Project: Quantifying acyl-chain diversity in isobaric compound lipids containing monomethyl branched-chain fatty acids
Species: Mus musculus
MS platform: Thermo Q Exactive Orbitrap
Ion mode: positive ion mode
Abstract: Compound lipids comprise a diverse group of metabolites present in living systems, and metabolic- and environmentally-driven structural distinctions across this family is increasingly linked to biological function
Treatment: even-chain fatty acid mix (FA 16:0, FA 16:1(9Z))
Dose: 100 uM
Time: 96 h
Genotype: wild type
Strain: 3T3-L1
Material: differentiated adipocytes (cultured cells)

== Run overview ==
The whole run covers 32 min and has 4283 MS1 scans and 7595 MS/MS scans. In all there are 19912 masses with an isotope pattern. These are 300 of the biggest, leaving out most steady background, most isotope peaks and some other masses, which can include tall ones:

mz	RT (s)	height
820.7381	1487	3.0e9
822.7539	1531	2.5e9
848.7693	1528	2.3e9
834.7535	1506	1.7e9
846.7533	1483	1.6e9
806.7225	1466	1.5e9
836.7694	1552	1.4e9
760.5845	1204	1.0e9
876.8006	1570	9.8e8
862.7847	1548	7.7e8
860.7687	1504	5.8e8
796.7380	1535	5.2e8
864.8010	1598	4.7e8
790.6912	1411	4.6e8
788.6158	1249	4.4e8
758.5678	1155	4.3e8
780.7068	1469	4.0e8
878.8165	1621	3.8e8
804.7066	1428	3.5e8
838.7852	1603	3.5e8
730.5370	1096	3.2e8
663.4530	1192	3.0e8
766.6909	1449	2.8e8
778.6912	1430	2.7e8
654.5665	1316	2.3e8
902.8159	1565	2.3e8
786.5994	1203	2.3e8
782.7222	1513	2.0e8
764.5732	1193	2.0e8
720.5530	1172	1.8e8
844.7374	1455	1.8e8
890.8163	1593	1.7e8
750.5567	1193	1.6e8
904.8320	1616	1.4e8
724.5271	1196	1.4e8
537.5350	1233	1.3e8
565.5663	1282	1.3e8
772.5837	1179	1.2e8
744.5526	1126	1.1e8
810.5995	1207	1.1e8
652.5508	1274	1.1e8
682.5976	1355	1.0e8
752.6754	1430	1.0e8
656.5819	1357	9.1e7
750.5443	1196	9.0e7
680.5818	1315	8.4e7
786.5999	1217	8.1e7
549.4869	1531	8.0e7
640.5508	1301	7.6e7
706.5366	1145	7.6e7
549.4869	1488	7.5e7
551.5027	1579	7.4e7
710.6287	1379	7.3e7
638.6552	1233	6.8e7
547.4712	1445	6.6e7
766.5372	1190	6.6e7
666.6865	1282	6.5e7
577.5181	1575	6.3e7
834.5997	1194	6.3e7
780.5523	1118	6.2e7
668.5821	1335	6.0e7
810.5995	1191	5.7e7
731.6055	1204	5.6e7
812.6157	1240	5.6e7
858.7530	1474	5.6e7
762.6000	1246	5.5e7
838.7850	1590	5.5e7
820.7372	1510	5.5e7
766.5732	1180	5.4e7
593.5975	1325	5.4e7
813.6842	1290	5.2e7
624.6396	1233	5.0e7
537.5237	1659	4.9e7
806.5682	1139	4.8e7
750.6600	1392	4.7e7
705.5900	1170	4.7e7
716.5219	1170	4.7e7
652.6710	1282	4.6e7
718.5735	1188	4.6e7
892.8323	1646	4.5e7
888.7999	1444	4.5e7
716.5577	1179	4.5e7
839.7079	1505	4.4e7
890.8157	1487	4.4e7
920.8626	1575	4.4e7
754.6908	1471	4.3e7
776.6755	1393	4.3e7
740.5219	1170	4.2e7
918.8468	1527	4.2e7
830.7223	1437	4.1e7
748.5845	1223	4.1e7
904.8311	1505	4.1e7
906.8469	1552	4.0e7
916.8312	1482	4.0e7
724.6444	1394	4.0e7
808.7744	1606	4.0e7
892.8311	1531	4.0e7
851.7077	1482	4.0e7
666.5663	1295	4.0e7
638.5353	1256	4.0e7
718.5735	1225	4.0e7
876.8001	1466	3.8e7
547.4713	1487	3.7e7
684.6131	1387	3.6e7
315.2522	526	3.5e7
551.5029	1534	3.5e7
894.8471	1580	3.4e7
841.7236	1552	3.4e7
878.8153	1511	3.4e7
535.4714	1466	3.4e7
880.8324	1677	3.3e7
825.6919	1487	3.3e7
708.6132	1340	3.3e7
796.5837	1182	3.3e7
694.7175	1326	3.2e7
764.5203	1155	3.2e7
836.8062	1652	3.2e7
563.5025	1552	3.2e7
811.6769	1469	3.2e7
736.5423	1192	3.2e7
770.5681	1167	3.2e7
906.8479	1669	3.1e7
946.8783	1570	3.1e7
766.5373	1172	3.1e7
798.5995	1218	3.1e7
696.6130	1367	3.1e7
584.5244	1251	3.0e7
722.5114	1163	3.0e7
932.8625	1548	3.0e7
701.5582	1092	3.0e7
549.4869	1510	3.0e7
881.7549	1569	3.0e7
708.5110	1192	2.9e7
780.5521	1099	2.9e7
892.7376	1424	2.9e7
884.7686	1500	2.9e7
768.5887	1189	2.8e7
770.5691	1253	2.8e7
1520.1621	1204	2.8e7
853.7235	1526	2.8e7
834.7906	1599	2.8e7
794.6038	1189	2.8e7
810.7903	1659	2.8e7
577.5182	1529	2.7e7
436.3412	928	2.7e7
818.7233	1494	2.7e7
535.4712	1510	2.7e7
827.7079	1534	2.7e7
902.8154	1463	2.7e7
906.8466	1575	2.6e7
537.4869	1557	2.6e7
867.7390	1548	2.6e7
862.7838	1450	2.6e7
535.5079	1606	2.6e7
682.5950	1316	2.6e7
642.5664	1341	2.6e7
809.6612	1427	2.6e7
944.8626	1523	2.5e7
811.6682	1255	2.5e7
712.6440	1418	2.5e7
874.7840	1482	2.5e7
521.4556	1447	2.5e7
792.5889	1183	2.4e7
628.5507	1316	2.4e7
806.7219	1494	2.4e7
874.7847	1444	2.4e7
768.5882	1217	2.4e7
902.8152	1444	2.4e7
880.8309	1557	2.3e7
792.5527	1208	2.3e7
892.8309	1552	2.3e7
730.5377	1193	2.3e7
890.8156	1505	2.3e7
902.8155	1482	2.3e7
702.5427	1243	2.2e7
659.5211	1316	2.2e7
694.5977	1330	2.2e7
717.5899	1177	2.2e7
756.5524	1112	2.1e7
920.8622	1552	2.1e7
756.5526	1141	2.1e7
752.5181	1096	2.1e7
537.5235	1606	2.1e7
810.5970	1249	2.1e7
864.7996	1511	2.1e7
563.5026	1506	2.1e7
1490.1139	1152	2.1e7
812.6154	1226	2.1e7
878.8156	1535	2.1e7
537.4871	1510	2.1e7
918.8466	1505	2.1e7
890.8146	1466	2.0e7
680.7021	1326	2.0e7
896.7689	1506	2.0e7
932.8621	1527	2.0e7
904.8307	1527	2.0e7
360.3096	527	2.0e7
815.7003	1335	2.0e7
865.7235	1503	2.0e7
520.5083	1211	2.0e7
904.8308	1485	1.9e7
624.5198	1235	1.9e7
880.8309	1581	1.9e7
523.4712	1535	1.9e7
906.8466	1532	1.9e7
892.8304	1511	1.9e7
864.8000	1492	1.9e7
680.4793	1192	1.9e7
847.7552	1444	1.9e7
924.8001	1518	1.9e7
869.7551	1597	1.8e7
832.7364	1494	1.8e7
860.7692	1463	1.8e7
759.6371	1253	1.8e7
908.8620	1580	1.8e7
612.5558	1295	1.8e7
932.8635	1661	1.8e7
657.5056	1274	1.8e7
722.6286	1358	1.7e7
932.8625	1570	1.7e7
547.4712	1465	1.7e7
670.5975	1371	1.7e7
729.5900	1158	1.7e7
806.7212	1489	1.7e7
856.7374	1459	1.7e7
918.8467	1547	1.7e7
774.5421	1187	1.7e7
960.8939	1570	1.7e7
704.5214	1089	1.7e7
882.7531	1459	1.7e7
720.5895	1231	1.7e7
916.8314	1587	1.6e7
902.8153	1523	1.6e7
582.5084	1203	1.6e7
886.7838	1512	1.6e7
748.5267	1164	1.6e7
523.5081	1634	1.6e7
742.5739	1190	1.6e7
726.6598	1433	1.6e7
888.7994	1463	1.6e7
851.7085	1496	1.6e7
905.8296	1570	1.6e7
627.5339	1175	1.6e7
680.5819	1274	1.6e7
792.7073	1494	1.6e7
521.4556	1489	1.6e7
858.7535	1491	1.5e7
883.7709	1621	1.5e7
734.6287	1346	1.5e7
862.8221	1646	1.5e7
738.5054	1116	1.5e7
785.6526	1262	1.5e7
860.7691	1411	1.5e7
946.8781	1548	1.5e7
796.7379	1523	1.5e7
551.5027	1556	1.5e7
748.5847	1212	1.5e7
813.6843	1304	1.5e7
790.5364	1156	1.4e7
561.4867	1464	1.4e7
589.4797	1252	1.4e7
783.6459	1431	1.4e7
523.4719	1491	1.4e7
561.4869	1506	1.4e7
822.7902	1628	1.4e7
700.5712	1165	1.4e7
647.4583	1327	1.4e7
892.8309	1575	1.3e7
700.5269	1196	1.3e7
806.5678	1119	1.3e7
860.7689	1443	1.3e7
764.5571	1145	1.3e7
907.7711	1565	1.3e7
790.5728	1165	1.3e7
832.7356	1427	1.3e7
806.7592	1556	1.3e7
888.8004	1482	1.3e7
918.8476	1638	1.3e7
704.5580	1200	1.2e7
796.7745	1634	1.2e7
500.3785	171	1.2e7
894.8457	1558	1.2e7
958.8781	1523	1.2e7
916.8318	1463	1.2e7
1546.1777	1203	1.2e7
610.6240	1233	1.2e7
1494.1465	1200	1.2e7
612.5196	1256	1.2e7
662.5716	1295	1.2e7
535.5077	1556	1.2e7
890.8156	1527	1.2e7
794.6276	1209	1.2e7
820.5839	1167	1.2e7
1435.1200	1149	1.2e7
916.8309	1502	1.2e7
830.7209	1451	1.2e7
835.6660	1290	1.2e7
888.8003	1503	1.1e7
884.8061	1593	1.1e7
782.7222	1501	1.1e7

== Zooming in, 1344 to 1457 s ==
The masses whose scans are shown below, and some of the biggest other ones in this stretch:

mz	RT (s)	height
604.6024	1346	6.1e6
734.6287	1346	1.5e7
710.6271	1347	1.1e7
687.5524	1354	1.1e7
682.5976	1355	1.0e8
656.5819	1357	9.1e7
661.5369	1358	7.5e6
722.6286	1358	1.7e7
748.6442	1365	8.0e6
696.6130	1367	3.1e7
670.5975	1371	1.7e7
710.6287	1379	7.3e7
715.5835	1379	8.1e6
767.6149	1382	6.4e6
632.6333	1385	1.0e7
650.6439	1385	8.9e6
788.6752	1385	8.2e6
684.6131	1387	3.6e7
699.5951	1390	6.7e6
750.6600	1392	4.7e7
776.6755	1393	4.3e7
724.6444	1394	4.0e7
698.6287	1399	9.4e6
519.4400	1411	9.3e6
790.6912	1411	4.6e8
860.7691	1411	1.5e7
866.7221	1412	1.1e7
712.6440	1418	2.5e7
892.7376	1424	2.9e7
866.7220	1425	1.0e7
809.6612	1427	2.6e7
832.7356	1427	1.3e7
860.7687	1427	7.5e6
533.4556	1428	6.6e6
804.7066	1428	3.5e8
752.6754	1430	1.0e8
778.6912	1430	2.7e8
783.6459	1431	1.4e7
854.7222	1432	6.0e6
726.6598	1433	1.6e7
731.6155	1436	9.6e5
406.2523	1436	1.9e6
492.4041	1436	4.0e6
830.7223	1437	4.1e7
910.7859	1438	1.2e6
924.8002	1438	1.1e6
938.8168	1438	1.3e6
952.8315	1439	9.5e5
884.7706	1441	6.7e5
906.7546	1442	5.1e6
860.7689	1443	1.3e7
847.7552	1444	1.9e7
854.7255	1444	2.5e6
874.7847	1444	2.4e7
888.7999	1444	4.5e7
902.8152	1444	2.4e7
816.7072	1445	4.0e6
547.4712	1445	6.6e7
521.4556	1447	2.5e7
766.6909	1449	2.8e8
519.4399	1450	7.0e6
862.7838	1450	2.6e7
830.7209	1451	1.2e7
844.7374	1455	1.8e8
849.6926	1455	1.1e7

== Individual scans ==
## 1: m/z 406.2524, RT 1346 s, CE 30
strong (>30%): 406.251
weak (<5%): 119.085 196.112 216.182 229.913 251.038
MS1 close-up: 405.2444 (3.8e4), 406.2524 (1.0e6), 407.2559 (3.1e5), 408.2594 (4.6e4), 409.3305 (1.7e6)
[M+H]+ of C30H31N; best candidate, uncertain: diAMS, CC(C)(c1ccccc1)c1ccc(Nc2ccc(C(C)(C)c3ccccc3)cc2)cc1. Estimated probability 0.68.
Candidates for C30H31N [M+H]+, with the chance of each: diAMS, CC(C)(c1ccccc1)c1ccc(Nc2ccc(C(C)(C)c3ccccc3)cc2)cc1 (68%); 3-methyl-N,N-bis(4-methylphenyl)-4-(3-phenylpropyl)aniline, Cc1ccc(N(c2ccc(C)cc2)c2ccc(CCCc3ccccc3)c(C)c2)cc1 (5%); CC(C)(c1ccccc1)c1ccc(Nc2cccc(C(C)(C)c3ccccc3)c2)cc1 (4%); not listed (23%)
Peak formulas, by exact mass: 119.085: C9H11+; 196.112: C14H14N+; 406.251: C30H32N+ precursor

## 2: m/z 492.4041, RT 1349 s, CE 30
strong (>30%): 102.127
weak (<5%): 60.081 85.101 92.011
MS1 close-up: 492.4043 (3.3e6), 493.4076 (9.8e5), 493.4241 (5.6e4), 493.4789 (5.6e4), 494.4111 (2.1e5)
Tentative composition C30H54NO4+. Estimated probability 0.81.
Peak formulas, by exact mass: 85.101: C6H13+

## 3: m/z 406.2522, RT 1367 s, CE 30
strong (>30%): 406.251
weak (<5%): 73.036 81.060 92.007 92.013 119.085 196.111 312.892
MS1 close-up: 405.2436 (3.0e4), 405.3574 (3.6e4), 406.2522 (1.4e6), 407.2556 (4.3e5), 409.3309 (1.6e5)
The ion is C30H32N+. A better scan would help confirm this.

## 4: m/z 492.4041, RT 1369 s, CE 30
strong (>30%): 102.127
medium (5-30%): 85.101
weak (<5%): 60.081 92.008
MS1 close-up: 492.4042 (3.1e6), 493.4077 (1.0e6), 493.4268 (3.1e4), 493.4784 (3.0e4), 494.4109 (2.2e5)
Tentative composition C30H54NO4+. Estimated probability 0.81.
Peak formulas, by exact mass: 85.101: C6H13+

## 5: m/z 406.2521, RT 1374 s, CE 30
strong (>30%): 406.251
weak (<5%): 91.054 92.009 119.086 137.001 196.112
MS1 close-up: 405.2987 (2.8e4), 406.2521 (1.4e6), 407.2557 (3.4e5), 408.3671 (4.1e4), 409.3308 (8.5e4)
[M+H]+ of C30H31N; best candidate, uncertain: diAMS, CC(C)(c1ccccc1)c1ccc(Nc2ccc(C(C)(C)c3ccccc3)cc2)cc1. Estimated probability 0.66. Class: Benzene and substituted derivatives.
Candidates for C30H31N [M+H]+, with the chance of each: diAMS, CC(C)(c1ccccc1)c1ccc(Nc2ccc(C(C)(C)c3ccccc3)cc2)cc1 (66%); not listed (34%)
Peak formulas, by exact mass: 91.054: C7H7+; 119.086: C9H11+; 196.112: C14H14N+; 406.251: C30H32N+ precursor

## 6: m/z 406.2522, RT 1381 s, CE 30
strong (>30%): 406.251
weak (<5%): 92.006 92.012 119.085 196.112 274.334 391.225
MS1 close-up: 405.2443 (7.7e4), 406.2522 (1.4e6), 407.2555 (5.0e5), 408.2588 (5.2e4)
Tentative composition C30H32N+. A better scan would help confirm this.

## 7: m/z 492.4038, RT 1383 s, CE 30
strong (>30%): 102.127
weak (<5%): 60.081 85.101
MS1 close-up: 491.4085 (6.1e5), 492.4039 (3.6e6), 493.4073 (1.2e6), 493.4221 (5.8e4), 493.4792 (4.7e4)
Tentative composition C30H54NO4+. Estimated probability 0.81.

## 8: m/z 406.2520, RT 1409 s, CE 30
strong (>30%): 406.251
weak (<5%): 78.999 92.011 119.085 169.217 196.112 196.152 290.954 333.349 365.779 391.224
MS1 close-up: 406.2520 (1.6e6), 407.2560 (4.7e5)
Tentative composition C30H32N+.

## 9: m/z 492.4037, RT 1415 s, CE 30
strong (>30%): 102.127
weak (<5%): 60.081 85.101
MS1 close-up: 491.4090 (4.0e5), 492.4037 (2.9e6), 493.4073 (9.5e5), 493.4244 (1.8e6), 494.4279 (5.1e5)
Tentative composition C30H54NO4+. Estimated probability 0.81.

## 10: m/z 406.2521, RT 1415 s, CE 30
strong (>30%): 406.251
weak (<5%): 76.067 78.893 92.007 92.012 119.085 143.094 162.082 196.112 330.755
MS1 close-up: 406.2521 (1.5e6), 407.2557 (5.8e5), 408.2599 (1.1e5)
Tentative composition C30H32N+. A better scan would help confirm this.

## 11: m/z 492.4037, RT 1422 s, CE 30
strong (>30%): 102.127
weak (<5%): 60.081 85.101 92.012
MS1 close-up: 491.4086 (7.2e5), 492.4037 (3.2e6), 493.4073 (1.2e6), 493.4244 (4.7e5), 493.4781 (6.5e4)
Tentative composition C30H54NO4+. Estimated probability 0.81.

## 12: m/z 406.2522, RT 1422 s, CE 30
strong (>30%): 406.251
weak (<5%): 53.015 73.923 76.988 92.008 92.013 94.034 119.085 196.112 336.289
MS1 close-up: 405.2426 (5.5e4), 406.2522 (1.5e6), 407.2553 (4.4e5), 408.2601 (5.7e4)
Tentative composition C30H32N+. A better scan would help confirm this.

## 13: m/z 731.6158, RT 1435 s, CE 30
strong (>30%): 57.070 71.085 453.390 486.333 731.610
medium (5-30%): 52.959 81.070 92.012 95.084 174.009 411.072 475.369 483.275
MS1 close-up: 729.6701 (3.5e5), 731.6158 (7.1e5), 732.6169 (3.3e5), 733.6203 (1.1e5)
The ion is C44H84NaO6+. Another ion of the same compound would help confirm this.

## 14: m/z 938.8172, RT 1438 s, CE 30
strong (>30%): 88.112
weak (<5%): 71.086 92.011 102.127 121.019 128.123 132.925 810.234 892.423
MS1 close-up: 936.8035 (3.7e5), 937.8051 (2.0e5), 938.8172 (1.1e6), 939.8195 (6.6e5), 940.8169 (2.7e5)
Tentative composition C60H108NO6+. Estimated probability 0.72.

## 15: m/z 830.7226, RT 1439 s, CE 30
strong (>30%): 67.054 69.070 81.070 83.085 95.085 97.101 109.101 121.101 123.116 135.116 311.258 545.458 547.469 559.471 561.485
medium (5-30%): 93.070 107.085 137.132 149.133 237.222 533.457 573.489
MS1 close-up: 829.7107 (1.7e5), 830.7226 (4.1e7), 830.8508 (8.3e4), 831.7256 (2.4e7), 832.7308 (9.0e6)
Level 3: TG 49:4 | C52H92O6 | [M+NH4]+.
Peak formulas, by exact mass: 67.054: C5H7+; 69.070: C5H9+; 81.070: C6H9+; 83.085: C6H11+; 93.070: C7H9+; 95.085: C7H11+; 97.101: C7H13+; 107.085: C8H11+; 109.101: C8H13+; 121.101: C9H13+; 123.116: C9H15+; 135.116: C10H15+; 137.132: C10H17+; 149.133: C11H17+; 237.222: C16H29O+; 311.258: C19H35O3+; 533.457: C34H61O4+; 547.469: C35H63O4+; 559.471: C36H63O4+; 561.485: C36H65O4+

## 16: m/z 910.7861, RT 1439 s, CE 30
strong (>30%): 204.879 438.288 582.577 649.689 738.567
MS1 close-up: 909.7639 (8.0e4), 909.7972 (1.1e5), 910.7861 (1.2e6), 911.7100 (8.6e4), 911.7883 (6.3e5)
Tentative composition C58H104NO6+. A better scan would help confirm this.

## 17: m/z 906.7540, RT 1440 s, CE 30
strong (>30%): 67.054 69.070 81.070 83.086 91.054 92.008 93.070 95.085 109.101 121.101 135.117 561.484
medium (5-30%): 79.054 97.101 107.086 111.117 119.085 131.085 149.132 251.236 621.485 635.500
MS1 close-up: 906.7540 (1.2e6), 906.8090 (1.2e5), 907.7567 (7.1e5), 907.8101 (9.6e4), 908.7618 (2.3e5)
triacylglycerol; TG 55:8; C58H96O6; [M+NH4]+.
Peak formulas, by exact mass: 67.054: C5H7+; 69.070: C5H9+; 79.054: C6H7+; 81.070: C6H9+; 83.086: C6H11+; 91.054: C7H7+; 93.070: C7H9+; 95.085: C7H11+; 97.101: C7H13+; 107.086: C8H11+; 109.101: C8H13+; 111.117: C8H15+; 119.085: C9H11+; 121.101: C9H13+; 131.085: C10H11+; 135.117: C10H15+; 149.132: C11H17+; 251.236: C17H31O+; 561.484: C36H65O4+; 621.485: C41H65O4+; 635.500: C42H67O4+

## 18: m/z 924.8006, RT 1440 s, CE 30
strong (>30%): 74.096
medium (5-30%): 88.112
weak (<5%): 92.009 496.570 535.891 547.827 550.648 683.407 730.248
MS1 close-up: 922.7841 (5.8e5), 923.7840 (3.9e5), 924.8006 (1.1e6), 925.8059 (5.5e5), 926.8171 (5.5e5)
Tentative composition C59H106NO6+. A better scan would help confirm this. Estimated probability 0.87.

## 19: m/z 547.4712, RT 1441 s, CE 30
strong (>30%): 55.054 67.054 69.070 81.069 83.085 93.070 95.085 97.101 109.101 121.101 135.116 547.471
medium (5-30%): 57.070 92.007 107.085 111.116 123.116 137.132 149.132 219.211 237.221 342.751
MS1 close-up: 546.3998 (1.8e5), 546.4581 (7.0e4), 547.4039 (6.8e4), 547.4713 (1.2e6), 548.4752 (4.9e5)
The ion is C35H63O4+. Estimated probability 0.99. Class: Glycerolipids.
Peak formulas, by exact mass: 55.054: C4H7+; 57.070: C4H9+; 67.054: C5H7+; 69.070: C5H9+; 81.069: C6H9+; 83.085: C6H11+; 93.070: C7H9+; 95.085: C7H11+; 97.101: C7H13+; 107.085: C8H11+; 109.101: C8H13+; 111.116: C8H15+; 121.101: C9H13+; 123.116: C9H15+; 135.116: C10H15+; 137.132: C10H17+; 149.132: C11H17+; 219.211: C16H27+; 237.221: C16H29O+; 547.471: C35H63O4+ precursor

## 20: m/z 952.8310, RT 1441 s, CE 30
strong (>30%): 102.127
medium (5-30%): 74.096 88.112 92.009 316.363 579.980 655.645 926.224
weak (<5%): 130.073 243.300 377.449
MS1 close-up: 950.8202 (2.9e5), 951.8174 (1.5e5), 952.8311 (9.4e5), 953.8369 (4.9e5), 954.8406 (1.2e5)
Tentative composition C61H110NO6+. Estimated probability 0.69.

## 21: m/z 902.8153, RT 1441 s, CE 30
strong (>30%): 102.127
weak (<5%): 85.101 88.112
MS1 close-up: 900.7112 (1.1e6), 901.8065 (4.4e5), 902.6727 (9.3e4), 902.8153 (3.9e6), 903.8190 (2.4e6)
The ion is C57H108NO6+. Estimated probability 0.98. Class: Glycerolipids.
Peak formulas, by exact mass: 85.101: C6H13+

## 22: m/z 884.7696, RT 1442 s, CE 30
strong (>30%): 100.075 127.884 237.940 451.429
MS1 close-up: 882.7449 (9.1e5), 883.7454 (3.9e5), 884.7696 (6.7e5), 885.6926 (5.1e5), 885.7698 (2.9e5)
Tentative composition C56H102NO6+. Estimated probability 0.89.
Peak formulas, by exact mass: 451.429: C33H55+

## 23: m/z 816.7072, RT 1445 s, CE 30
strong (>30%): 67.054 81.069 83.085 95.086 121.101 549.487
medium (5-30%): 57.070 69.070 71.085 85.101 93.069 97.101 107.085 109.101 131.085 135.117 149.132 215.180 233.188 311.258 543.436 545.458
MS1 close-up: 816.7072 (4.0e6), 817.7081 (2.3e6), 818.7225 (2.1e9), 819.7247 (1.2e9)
triacylglycerol; TG 48:4; C51H90O6; [M+NH4]+.
Peak formulas, by exact mass: 57.070: C4H9+; 67.054: C5H7+; 69.070: C5H9+; 71.085: C5H11+; 81.069: C6H9+; 83.085: C6H11+; 85.101: C6H13+; 93.069: C7H9+; 95.086: C7H11+; 97.101: C7H13+; 107.085: C8H11+; 109.101: C8H13+; 121.101: C9H13+; 131.085: C10H11+; 135.117: C10H15+; 149.132: C11H17+; 215.180: C16H23+; 549.487: C35H65O4+

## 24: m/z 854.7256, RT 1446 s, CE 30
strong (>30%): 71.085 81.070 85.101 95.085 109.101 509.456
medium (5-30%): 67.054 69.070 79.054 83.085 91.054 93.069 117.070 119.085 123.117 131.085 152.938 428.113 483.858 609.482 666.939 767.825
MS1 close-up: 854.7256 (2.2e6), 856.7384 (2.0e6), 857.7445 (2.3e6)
Tentative composition C54H96NO6+.
Peak formulas, by exact mass: 67.054: C5H7+; 69.070: C5H9+; 71.085: C5H11+; 79.054: C6H7+; 81.070: C6H9+; 83.085: C6H11+; 85.101: C6H13+; 91.054: C7H7+; 93.069: C7H9+; 95.085: C7H11+; 109.101: C8H13+; 117.070: C9H9+; 119.085: C9H11+; 123.117: C9H15+; 131.085: C10H11+; 509.456: C32H61O4+

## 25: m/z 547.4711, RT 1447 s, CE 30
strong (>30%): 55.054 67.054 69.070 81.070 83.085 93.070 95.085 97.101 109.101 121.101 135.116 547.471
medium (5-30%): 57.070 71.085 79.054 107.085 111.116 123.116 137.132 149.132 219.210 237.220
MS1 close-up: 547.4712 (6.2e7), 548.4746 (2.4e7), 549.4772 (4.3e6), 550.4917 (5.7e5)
The ion is C35H63O4+. Estimated probability 0.99. Class: Glycerolipids.
Peak formulas, by exact mass: 55.054: C4H7+; 57.070: C4H9+; 67.054: C5H7+; 69.070: C5H9+; 71.085: C5H11+; 79.054: C6H7+; 81.070: C6H9+; 83.085: C6H11+; 93.070: C7H9+; 95.085: C7H11+; 97.101: C7H13+; 107.085: C8H11+; 109.101: C8H13+; 111.116: C8H15+; 121.101: C9H13+; 123.116: C9H15+; 135.116: C10H15+; 137.132: C10H17+; 149.132: C11H17+; 219.210: C16H27+; 237.220: C16H29O+; 547.471: C35H63O4+ precursor

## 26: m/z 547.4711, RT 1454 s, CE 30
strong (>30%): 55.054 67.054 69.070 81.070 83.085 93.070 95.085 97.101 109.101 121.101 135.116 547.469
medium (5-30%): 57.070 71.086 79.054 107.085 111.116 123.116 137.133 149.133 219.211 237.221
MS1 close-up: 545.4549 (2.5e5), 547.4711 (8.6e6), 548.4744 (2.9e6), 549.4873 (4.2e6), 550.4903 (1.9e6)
The ion is C35H63O4+. Estimated probability 0.99. Class: Glycerolipids.
Peak formulas, by exact mass: 55.054: C4H7+; 57.070: C4H9+; 67.054: C5H7+; 69.070: C5H9+; 71.086: C5H11+; 79.054: C6H7+; 81.070: C6H9+; 83.085: C6H11+; 93.070: C7H9+; 95.085: C7H11+; 97.101: C7H13+; 107.085: C8H11+; 109.101: C8H13+; 111.116: C8H15+; 121.101: C9H13+; 123.116: C9H15+; 135.116: C10H15+; 137.133: C10H17+; 149.133: C11H17+; 237.221: C16H29O+; 547.469: C35H63O4+ precursor

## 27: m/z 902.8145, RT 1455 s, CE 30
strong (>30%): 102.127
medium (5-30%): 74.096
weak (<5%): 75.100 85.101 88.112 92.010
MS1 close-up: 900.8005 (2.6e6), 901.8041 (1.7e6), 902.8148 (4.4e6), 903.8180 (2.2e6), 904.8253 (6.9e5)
The ion is C57H108NO6+. Estimated probability 0.98. Class: Glycerolipids.

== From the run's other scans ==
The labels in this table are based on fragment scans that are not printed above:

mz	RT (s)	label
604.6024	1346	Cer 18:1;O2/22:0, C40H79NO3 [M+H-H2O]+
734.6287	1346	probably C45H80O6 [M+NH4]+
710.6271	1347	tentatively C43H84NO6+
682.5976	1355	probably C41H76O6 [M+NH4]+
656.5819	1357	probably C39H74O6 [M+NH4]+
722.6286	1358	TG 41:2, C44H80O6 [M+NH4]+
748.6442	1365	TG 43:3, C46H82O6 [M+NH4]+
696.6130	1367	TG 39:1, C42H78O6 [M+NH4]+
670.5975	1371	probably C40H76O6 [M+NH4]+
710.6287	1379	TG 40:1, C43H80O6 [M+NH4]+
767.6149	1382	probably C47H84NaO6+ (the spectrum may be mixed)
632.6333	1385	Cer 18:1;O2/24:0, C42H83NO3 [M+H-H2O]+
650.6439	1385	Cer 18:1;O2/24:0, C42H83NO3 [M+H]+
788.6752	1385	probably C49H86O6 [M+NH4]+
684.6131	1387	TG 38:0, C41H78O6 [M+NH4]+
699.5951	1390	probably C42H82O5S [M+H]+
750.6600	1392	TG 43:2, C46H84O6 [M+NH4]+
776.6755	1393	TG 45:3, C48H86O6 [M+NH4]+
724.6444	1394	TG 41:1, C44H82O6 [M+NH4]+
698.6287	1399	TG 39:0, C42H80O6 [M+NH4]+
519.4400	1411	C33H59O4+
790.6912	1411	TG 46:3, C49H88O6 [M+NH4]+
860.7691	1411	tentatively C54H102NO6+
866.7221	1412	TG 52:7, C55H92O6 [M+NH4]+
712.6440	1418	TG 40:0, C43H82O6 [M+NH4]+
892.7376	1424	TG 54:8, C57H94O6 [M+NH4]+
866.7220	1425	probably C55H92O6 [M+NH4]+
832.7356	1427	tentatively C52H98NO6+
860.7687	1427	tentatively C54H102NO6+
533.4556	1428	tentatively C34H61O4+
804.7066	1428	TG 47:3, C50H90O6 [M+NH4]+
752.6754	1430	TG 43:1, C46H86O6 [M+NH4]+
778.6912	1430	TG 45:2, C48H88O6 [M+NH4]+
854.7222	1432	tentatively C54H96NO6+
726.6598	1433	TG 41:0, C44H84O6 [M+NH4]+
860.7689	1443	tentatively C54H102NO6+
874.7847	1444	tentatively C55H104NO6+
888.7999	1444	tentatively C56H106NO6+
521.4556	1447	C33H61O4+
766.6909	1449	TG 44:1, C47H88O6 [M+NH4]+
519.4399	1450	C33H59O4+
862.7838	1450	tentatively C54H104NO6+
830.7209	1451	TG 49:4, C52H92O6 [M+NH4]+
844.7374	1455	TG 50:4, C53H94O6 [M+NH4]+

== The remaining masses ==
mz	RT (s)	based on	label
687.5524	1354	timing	probably [M+Na]+ of the molecule that gives 682.5976 (C41H76O6)
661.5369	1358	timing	probably [M+Na]+ of the molecule that gives 656.5819 (C39H74O6)
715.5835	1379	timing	probably [M+Na]+ of the molecule that gives 710.6287 (TG 40:1)
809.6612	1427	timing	probably [M+Na]+ of the molecule that gives 804.7066 (TG 47:3)
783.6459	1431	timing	probably [M+Na]+ of the molecule that gives 778.6912 (TG 45:2)
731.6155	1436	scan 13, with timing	probably [M+Na]+ of the molecule that gives 726.6598 (TG 41:0)
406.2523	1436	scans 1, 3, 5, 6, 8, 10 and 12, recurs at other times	tentatively diAMS, C30H31N [M+H]+, usually a lab contaminant (perhaps background, or a peak's tail)
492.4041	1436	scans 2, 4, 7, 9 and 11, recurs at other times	tentatively C30H54NO4+ (perhaps background, or a peak's tail)
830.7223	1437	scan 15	TG 49:4, C52H92O6 [M+NH4]+
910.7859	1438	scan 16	tentatively C58H104NO6+
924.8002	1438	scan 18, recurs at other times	tentatively C59H106NO6+ (perhaps background, or a peak's tail)
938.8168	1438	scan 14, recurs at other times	tentatively C60H108NO6+ (perhaps background, or a peak's tail)
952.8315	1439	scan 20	tentatively C61H110NO6+
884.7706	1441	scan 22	tentatively C56H102NO6+
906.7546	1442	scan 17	TG 55:8, C58H96O6 [M+NH4]+
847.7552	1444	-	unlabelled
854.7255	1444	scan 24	tentatively C54H96NO6+
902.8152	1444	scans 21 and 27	C57H108NO6+
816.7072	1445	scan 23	TG 48:4, C51H90O6 [M+NH4]+
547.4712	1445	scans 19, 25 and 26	C35H63O4+
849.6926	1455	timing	probably [M+Na]+ of the molecule that gives 844.7374 (TG 50:4)

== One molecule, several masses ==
- At 1355 s, 2 masses probably come from one molecule, C41H76O6: 682.5976 [M+NH4]+ and 687.5524 [M+Na]+.
- At 1357 s, 2 masses probably come from one molecule, C39H74O6: 656.5819 [M+NH4]+ and 661.5369 [M+Na]+.
- At 1379 s, 2 masses probably come from one molecule, TG 40:1 (C43H80O6): 710.6287 [M+NH4]+ and 715.5835 [M+Na]+.
- At 1428 s, 2 masses probably come from one molecule, TG 47:3 (C50H90O6): 804.7066 [M+NH4]+ and 809.6612 [M+Na]+.
- At 1430 s, 2 masses probably come from one molecule, TG 45:2 (C48H88O6): 778.6912 [M+NH4]+ and 783.6459 [M+Na]+.
- At 1433 s, 2 masses probably come from one molecule, TG 41:0 (C44H84O6): 726.6598 [M+NH4]+ and 731.6155 [M+Na]+.
- At 1455 s, 2 masses probably come from one molecule, TG 50:4 (C53H94O6): 844.7374 [M+NH4]+ and 849.6926 [M+Na]+.